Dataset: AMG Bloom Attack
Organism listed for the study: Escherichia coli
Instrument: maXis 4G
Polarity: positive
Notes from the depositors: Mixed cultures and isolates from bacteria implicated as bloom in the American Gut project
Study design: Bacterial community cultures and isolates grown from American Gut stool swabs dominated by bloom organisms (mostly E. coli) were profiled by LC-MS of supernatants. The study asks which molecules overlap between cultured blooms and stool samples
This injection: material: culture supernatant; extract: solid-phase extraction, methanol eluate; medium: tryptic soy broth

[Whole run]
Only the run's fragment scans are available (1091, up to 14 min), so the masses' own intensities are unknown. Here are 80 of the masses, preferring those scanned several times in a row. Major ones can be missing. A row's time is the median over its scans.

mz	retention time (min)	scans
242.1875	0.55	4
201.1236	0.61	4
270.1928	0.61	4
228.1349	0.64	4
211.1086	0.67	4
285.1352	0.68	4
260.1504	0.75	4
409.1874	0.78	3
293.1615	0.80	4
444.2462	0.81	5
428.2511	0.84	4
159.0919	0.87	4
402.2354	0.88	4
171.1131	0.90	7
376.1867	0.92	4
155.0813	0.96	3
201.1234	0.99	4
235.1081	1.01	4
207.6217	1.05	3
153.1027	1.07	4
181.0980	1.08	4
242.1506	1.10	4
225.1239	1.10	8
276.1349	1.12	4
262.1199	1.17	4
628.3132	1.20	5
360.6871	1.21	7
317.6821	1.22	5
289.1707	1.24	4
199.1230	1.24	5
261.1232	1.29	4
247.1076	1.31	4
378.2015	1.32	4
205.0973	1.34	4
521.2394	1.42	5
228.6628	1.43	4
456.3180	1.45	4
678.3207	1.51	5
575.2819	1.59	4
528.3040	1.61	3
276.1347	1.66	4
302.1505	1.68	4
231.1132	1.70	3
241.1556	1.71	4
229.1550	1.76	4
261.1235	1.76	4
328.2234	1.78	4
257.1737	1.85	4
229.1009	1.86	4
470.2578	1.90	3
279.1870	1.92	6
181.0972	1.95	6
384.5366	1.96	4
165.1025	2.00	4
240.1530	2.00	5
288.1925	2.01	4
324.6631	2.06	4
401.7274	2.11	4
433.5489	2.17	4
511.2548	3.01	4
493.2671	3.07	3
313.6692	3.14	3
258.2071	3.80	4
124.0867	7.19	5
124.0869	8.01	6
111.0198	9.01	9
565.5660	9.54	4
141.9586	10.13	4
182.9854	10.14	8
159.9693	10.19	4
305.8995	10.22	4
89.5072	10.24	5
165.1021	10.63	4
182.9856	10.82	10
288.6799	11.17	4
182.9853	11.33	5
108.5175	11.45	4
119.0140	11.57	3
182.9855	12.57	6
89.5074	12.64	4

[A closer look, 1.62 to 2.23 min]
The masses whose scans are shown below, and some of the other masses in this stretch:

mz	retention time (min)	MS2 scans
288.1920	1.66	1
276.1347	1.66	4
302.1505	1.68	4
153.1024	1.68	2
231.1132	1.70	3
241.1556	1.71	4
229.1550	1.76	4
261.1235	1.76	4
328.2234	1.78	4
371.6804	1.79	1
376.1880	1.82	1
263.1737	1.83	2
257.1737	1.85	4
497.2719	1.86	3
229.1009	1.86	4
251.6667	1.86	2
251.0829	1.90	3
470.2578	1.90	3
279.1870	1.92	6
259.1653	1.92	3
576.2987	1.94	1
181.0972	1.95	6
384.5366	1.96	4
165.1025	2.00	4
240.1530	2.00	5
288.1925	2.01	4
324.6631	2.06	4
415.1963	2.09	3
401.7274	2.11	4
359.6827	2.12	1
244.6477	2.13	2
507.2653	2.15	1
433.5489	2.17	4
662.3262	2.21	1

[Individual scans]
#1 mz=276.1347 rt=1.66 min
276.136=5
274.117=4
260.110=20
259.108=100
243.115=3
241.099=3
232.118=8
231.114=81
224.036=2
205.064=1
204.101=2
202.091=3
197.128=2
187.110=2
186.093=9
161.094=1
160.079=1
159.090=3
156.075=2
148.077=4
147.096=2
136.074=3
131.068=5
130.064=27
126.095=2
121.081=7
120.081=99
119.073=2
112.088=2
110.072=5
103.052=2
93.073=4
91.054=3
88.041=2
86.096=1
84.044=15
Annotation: The ion is C14H18N3O3+.
Annotated peaks: 84.044: C4H6NO+; 110.072: C5H8N3+; 120.081: C8H10N+; 130.064: C9H8N+; 186.093: C12H12NO+ loss of C2H6N2O2; 231.114: C13H15N2O2+ loss of CH3NO; 259.108: C14H15N2O3+ loss of NH3; 276.136: C14H18N3O3+ precursor

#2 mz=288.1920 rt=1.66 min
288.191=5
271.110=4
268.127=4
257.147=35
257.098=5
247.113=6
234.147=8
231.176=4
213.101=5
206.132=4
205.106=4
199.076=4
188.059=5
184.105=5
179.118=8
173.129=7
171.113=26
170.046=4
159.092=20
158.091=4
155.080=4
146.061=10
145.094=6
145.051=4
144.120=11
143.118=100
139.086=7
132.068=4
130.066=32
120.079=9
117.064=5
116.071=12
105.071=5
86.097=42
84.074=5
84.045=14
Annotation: C13H26N3O4+; most likely C13H25N3O4 as [M+H]+. No structure assigned.
Annotated peaks: 84.045: C4H6NO+; 86.097: C5H12N+; 105.071: C8H9+; 116.071: C5H10NO2+; 117.064: C4H9N2O2+; 120.079: C8H10N+; 130.066: C9H8N+; 139.086: C7H11N2O+; 143.118: C7H15N2O+; 145.051: C6H9O4+; 146.061: C9H8NO+; 155.080: C7H11N2O2+; 158.091: C6H12N3O2+; 159.092: C10H11N2+; 171.113: C8H15N2O2+; 173.129: C8H17N2O2+; 179.118: C10H15N2O+; 234.147: C9H20N3O4+ loss of C4H6; 288.191: C13H26N3O4+ precursor
Chance of each structure for C13H25N3O4 [M+H]+: Gly-Leu-Val, CC(C)CC(NC(=O)CN)C(=O)NC(C(=O)O)C(C)C (13%); Gly-Ile-Val, CCC(C)C(NC(=O)CN)C(=O)NC(C(=O)O)C(C)C (9%); none of these (78%)

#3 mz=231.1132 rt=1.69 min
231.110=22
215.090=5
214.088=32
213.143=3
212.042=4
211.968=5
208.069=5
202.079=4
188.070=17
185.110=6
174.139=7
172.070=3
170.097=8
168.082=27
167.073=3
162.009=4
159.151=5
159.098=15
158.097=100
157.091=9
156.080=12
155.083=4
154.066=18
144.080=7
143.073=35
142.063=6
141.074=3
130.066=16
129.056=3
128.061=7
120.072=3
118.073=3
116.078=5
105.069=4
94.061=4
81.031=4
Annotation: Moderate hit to Tetrahydroharman-3-carboxylic acid, CC1NC(C(=O)O)Cc2c1[nH]c1ccccc21; C13H14N2O2 as [M+H]+. The formula is firmer than the structure.
Annotated peaks: 130.066: C9H8N+; 144.080: C10H10N+ loss of C3H5NO2; 154.066: C11H8N+ loss of C2H7NO2; 156.080: C11H10N+ loss of C2H5NO2; 158.097: C11H12N+ loss of C2H3NO2; 168.082: C12H10N+ loss of CH5NO2; 170.097: C12H12N+ loss of CH3NO2; 188.070: C11H10NO2+ loss of C2H5N; 214.088: C13H12NO2+ loss of NH3; 231.110: C13H15N2O2+ precursor

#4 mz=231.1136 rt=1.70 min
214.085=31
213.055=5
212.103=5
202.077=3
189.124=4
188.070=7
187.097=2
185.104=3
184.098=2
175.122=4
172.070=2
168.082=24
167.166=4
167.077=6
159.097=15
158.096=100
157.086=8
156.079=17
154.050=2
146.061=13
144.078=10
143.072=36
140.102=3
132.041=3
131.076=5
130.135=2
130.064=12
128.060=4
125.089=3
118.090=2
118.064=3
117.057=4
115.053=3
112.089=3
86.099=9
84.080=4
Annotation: Level 3: C13H14N2O2 | [M+H]+ | Tetrahydroharman-3-carboxylic acid or isomer | CC1NC(C(=O)O)Cc2c1[nH]c1ccccc21.
Annotated peaks: 115.053: C9H7+; 118.064: C8H8N+; 130.064: C9H8N+; 146.061: C9H8NO+ loss of C4H7NO; 156.079: C11H10N+ loss of C2H5NO2; 158.096: C11H12N+ loss of C2H3NO2; 168.082: C12H10N+ loss of CH5NO2; 188.070: C11H10NO2+ loss of C2H5N; 214.085: C13H12NO2+ loss of NH3

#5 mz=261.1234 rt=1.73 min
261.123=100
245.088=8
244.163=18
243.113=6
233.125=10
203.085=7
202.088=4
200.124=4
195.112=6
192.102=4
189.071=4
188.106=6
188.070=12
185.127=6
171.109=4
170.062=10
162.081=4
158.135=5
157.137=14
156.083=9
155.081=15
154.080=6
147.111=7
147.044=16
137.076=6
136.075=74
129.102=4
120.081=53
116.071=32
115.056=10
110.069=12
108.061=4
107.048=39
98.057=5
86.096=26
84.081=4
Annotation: The ion is C14H17N2O3+.
Annotated peaks: 84.081: C5H10N+; 86.096: C5H12N+; 107.048: C7H7O+; 116.071: C5H10NO2+; 120.081: C8H10N+; 129.102: C6H13N2O+; 136.075: C8H10NO+; 147.044: C9H7O2+; 155.081: C7H11N2O2+; 170.062: C11H8NO+ loss of C3H9NO2; 188.070: C11H10NO2+ loss of C3H7NO; 188.106: C12H14NO+ loss of C2H3NO2; 192.102: C11H14NO2+ loss of C3H3NO; 195.112: C10H15N2O2+ loss of C4H2O; 202.088: C12H12NO2+ loss of C2H5NO; 243.113: C14H15N2O2+ loss of H2O; 261.123: C14H17N2O3+ precursor

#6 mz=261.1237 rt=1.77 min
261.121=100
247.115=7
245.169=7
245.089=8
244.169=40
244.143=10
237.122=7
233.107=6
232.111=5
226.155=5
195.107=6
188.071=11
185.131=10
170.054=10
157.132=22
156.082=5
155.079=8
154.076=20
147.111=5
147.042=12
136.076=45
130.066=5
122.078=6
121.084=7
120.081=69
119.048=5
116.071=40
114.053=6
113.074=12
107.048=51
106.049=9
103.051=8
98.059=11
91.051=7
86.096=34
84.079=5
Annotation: The ion is C14H17N2O3+.
Annotated peaks: 86.096: C5H12N+; 91.051: C2H7N2O2+; 98.059: C5H8NO+; 103.051: C3H7N2O2+; 106.049: C3H8NO3+; 107.048: C7H7O+; 116.071: C5H10NO2+; 119.048: C8H7O+; 120.081: C8H10N+; 130.066: C9H8N+; 136.076: C8H10NO+; 188.071: C11H10NO2+ loss of C3H7NO; 261.121: C14H17N2O3+ precursor

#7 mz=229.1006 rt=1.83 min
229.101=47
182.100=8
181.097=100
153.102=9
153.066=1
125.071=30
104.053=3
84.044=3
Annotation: Tentatively cyclo(methionylpropyl), CSCCC1NC(=O)C2CCCN2C1=O or a related isomer (C10H16N2O2S, [M+H]+).
Annotated peaks: 125.071: C6H9N2O+; 153.102: C8H13N2O+ loss of C2H4OS; 181.097: C9H13N2O2+ loss of CH4S; 229.101: C10H17N2O2S+ precursor

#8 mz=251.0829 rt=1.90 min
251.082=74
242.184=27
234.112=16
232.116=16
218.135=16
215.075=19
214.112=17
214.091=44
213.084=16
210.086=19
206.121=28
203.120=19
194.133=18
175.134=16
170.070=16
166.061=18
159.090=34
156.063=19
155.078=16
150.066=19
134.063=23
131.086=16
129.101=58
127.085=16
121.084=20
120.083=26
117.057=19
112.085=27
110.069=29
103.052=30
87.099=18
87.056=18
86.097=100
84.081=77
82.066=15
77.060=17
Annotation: Comes out with scan 7, and together they fit one molecule, C10H16N2O2S, as [M+H]+ there and [M+Na]+ here. The ion is then C10H16N2NaO2S+.
Annotated peaks: 77.060: C3H9O2+; 82.066: C5H8N+; 84.081: C5H10N+; 86.097: C5H12N+; 87.056: C3H7N2O+; 120.083: C5H14NS+; 129.101: C6H13N2O+; 131.086: C10H11+; 134.063: C5H12NOS+; 155.078: C5H12N2NaO2+ loss of C5H4S; 159.090: C8H12N2Na+ loss of C2H4O2S; 214.091: C10H16NO2S+ loss of NNa; 251.082: C10H16N2NaO2S+ precursor

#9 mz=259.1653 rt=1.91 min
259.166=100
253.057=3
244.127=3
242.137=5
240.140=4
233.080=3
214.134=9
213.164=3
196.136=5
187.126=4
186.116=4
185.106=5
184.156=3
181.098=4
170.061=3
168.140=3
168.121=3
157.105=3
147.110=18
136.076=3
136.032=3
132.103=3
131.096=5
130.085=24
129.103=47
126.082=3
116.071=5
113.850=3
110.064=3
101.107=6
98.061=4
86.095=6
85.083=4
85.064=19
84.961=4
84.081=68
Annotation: C12H23N2O4+; most likely C12H22N2O4 as [M+H]+. No structure assigned.
Annotated peaks: 84.081: C5H10N+; 85.064: C5H9O+; 86.095: C5H12N+; 98.061: C5H8NO+; 101.107: C5H13N2+; 116.071: C5H10NO2+; 129.103: C6H13N2O+; 130.085: C6H12NO2+; 132.103: C6H14NO2+; 136.076: C8H10NO+; 168.140: C10H18NO+ loss of C2H5NO3; 181.098: C9H13N2O2+; 242.137: C12H20NO4+ loss of NH3; 259.166: C12H23N2O4+ precursor

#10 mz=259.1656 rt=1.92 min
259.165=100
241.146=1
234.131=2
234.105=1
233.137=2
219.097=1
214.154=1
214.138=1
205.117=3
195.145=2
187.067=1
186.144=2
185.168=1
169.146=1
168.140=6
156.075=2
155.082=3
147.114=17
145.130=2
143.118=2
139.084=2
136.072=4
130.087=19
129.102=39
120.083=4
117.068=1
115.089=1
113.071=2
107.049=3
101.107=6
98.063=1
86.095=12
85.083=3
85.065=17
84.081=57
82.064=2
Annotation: C12H23N2O4+; most likely C12H22N2O4 as [M+H]+. No structure assigned.
Annotated peaks: 84.081: C5H10N+; 85.065: C5H9O+; 86.095: C5H12N+; 101.107: C5H13N2+; 107.049: C7H7O+; 129.102: C6H13N2O+; 130.087: C6H12NO2+; 147.114: C6H15N2O2+; 155.082: C7H11N2O2+; 168.140: C10H18NO+ loss of C2H5NO3; 205.117: C8H17N2O4+ loss of C4H6; 259.165: C12H23N2O4+ precursor

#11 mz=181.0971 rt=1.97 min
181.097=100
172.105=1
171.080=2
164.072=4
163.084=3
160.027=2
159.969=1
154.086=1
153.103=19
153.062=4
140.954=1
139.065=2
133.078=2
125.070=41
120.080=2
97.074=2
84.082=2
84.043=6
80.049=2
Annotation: The ion is C9H13N2O2+.
Annotated peaks: 80.049: C5H6N+; 84.043: C4H6NO+ loss of C5H7NO; 84.082: C5H10N+ loss of C4H3NO2; 120.080: C8H10N+ loss of CH3NO2; 125.070: C6H9N2O+ loss of C3H4O; 153.103: C8H13N2O+ loss of CO; 164.072: C9H10NO2+ loss of NH3; 181.097: C9H13N2O2+ precursor

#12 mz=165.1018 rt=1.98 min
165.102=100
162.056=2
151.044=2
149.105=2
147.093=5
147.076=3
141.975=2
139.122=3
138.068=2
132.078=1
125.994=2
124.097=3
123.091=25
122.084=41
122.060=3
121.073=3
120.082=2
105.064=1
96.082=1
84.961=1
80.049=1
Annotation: C9H13N2O+; most likely C9H12N2O as [M+H]+. No structure assigned.
Annotated peaks: 122.060: C7H8NO+ loss of C2H5N; 123.091: C7H11N2+ loss of C2H2O; 147.093: C9H11N2+ loss of H2O; 165.102: C9H13N2O+ precursor

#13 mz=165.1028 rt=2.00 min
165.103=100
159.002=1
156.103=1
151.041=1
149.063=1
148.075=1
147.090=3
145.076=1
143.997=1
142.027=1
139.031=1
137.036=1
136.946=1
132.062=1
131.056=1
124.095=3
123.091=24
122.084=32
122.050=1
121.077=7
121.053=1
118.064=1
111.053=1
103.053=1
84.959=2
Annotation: C9H13N2O+; most likely C9H12N2O as [M+H]+. No structure assigned.
Annotated peaks: 118.064: C8H8N+ loss of CH5NO; 121.077: C7H9N2+ loss of C2H4O; 123.091: C7H11N2+ loss of C2H2O; 165.103: C9H13N2O+ precursor

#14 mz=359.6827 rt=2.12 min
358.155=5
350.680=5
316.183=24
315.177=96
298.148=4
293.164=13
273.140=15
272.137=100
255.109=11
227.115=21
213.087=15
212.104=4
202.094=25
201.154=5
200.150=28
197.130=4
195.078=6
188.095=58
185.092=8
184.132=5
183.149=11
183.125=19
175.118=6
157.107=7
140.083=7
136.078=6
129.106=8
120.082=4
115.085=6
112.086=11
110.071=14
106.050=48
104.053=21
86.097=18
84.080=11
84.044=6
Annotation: Fragments with one fitting formula: 115.085 C5H11N2O+, 106.050 C3H8NO3+, 86.097 C5H12N+, 84.080 C5H10N+. Often a marker: 86.097 (leucine or isoleucine immonium); isomers are possible. No formula scored well. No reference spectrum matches.

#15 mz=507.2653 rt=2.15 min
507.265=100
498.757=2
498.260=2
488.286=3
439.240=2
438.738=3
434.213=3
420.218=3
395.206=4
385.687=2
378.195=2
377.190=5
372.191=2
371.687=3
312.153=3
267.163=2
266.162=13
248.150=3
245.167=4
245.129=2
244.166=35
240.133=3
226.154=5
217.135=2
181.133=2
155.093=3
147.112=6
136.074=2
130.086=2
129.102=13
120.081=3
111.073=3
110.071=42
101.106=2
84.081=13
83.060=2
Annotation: Fragments with one fitting formula: 120.081 C8H10N+, 84.081 C5H10N+. Often a marker: 84.081 (lysine or pipecolate immonium); isomers are possible. No formula scored well. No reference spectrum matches.

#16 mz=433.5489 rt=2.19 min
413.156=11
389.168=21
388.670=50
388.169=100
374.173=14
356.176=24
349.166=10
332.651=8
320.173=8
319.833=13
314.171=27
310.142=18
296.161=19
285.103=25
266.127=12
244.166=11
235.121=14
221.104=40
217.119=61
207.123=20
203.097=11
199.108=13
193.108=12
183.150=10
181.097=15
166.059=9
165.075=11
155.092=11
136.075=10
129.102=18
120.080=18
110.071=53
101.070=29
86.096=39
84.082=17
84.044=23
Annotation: Fragments with one fitting formula: 101.070 C4H9N2O+, 86.096 C5H12N+, 84.082 C5H10N+. Often a marker: 86.096 (leucine or isoleucine immonium), 84.082 (lysine or pipecolate immonium); isomers are possible. No formula scored well. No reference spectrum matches.

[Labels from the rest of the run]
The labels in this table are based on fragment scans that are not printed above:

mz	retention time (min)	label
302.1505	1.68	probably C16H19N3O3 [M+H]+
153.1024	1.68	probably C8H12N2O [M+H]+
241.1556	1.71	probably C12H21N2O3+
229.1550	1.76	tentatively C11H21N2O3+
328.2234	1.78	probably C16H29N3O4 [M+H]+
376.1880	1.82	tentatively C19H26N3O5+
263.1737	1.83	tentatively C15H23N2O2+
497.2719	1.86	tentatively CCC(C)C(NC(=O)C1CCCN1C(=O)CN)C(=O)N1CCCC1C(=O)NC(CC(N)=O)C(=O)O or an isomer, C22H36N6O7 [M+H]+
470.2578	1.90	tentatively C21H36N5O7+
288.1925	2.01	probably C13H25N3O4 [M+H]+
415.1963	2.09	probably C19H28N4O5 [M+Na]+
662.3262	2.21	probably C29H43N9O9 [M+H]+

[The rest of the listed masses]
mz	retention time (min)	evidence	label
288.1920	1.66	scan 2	probably C13H25N3O4 [M+H]+
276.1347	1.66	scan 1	C14H18N3O3+
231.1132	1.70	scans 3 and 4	tentatively Tetrahydroharman-3-carboxylic acid or an isomer, C13H14N2O2 [M+H]+
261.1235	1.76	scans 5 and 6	C14H17N2O3+
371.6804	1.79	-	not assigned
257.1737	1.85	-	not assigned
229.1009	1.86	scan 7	tentatively cyclo(methionylpropyl) or an isomer, C10H16N2O2S [M+H]+
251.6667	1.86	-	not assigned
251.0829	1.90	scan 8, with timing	probably [M+Na]+ of the molecule that gives 229.1009 (tentatively cyclo(methionylpropyl) or an isomer)
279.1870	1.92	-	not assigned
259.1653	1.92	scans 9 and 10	probably C12H22N2O4 [M+H]+
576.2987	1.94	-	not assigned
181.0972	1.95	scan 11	C9H13N2O2+
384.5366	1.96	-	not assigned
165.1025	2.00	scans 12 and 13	probably C9H12N2O [M+H]+
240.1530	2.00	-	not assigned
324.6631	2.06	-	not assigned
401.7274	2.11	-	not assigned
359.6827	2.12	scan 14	not assigned
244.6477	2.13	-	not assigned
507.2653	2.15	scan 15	not assigned
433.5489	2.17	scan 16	not assigned

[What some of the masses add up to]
- At 1.86 min, 2 masses probably come from one molecule, tentatively cyclo(methionylpropyl) or an isomer (C10H16N2O2S): 229.1009 [M+H]+ and 251.0829 [M+Na]+.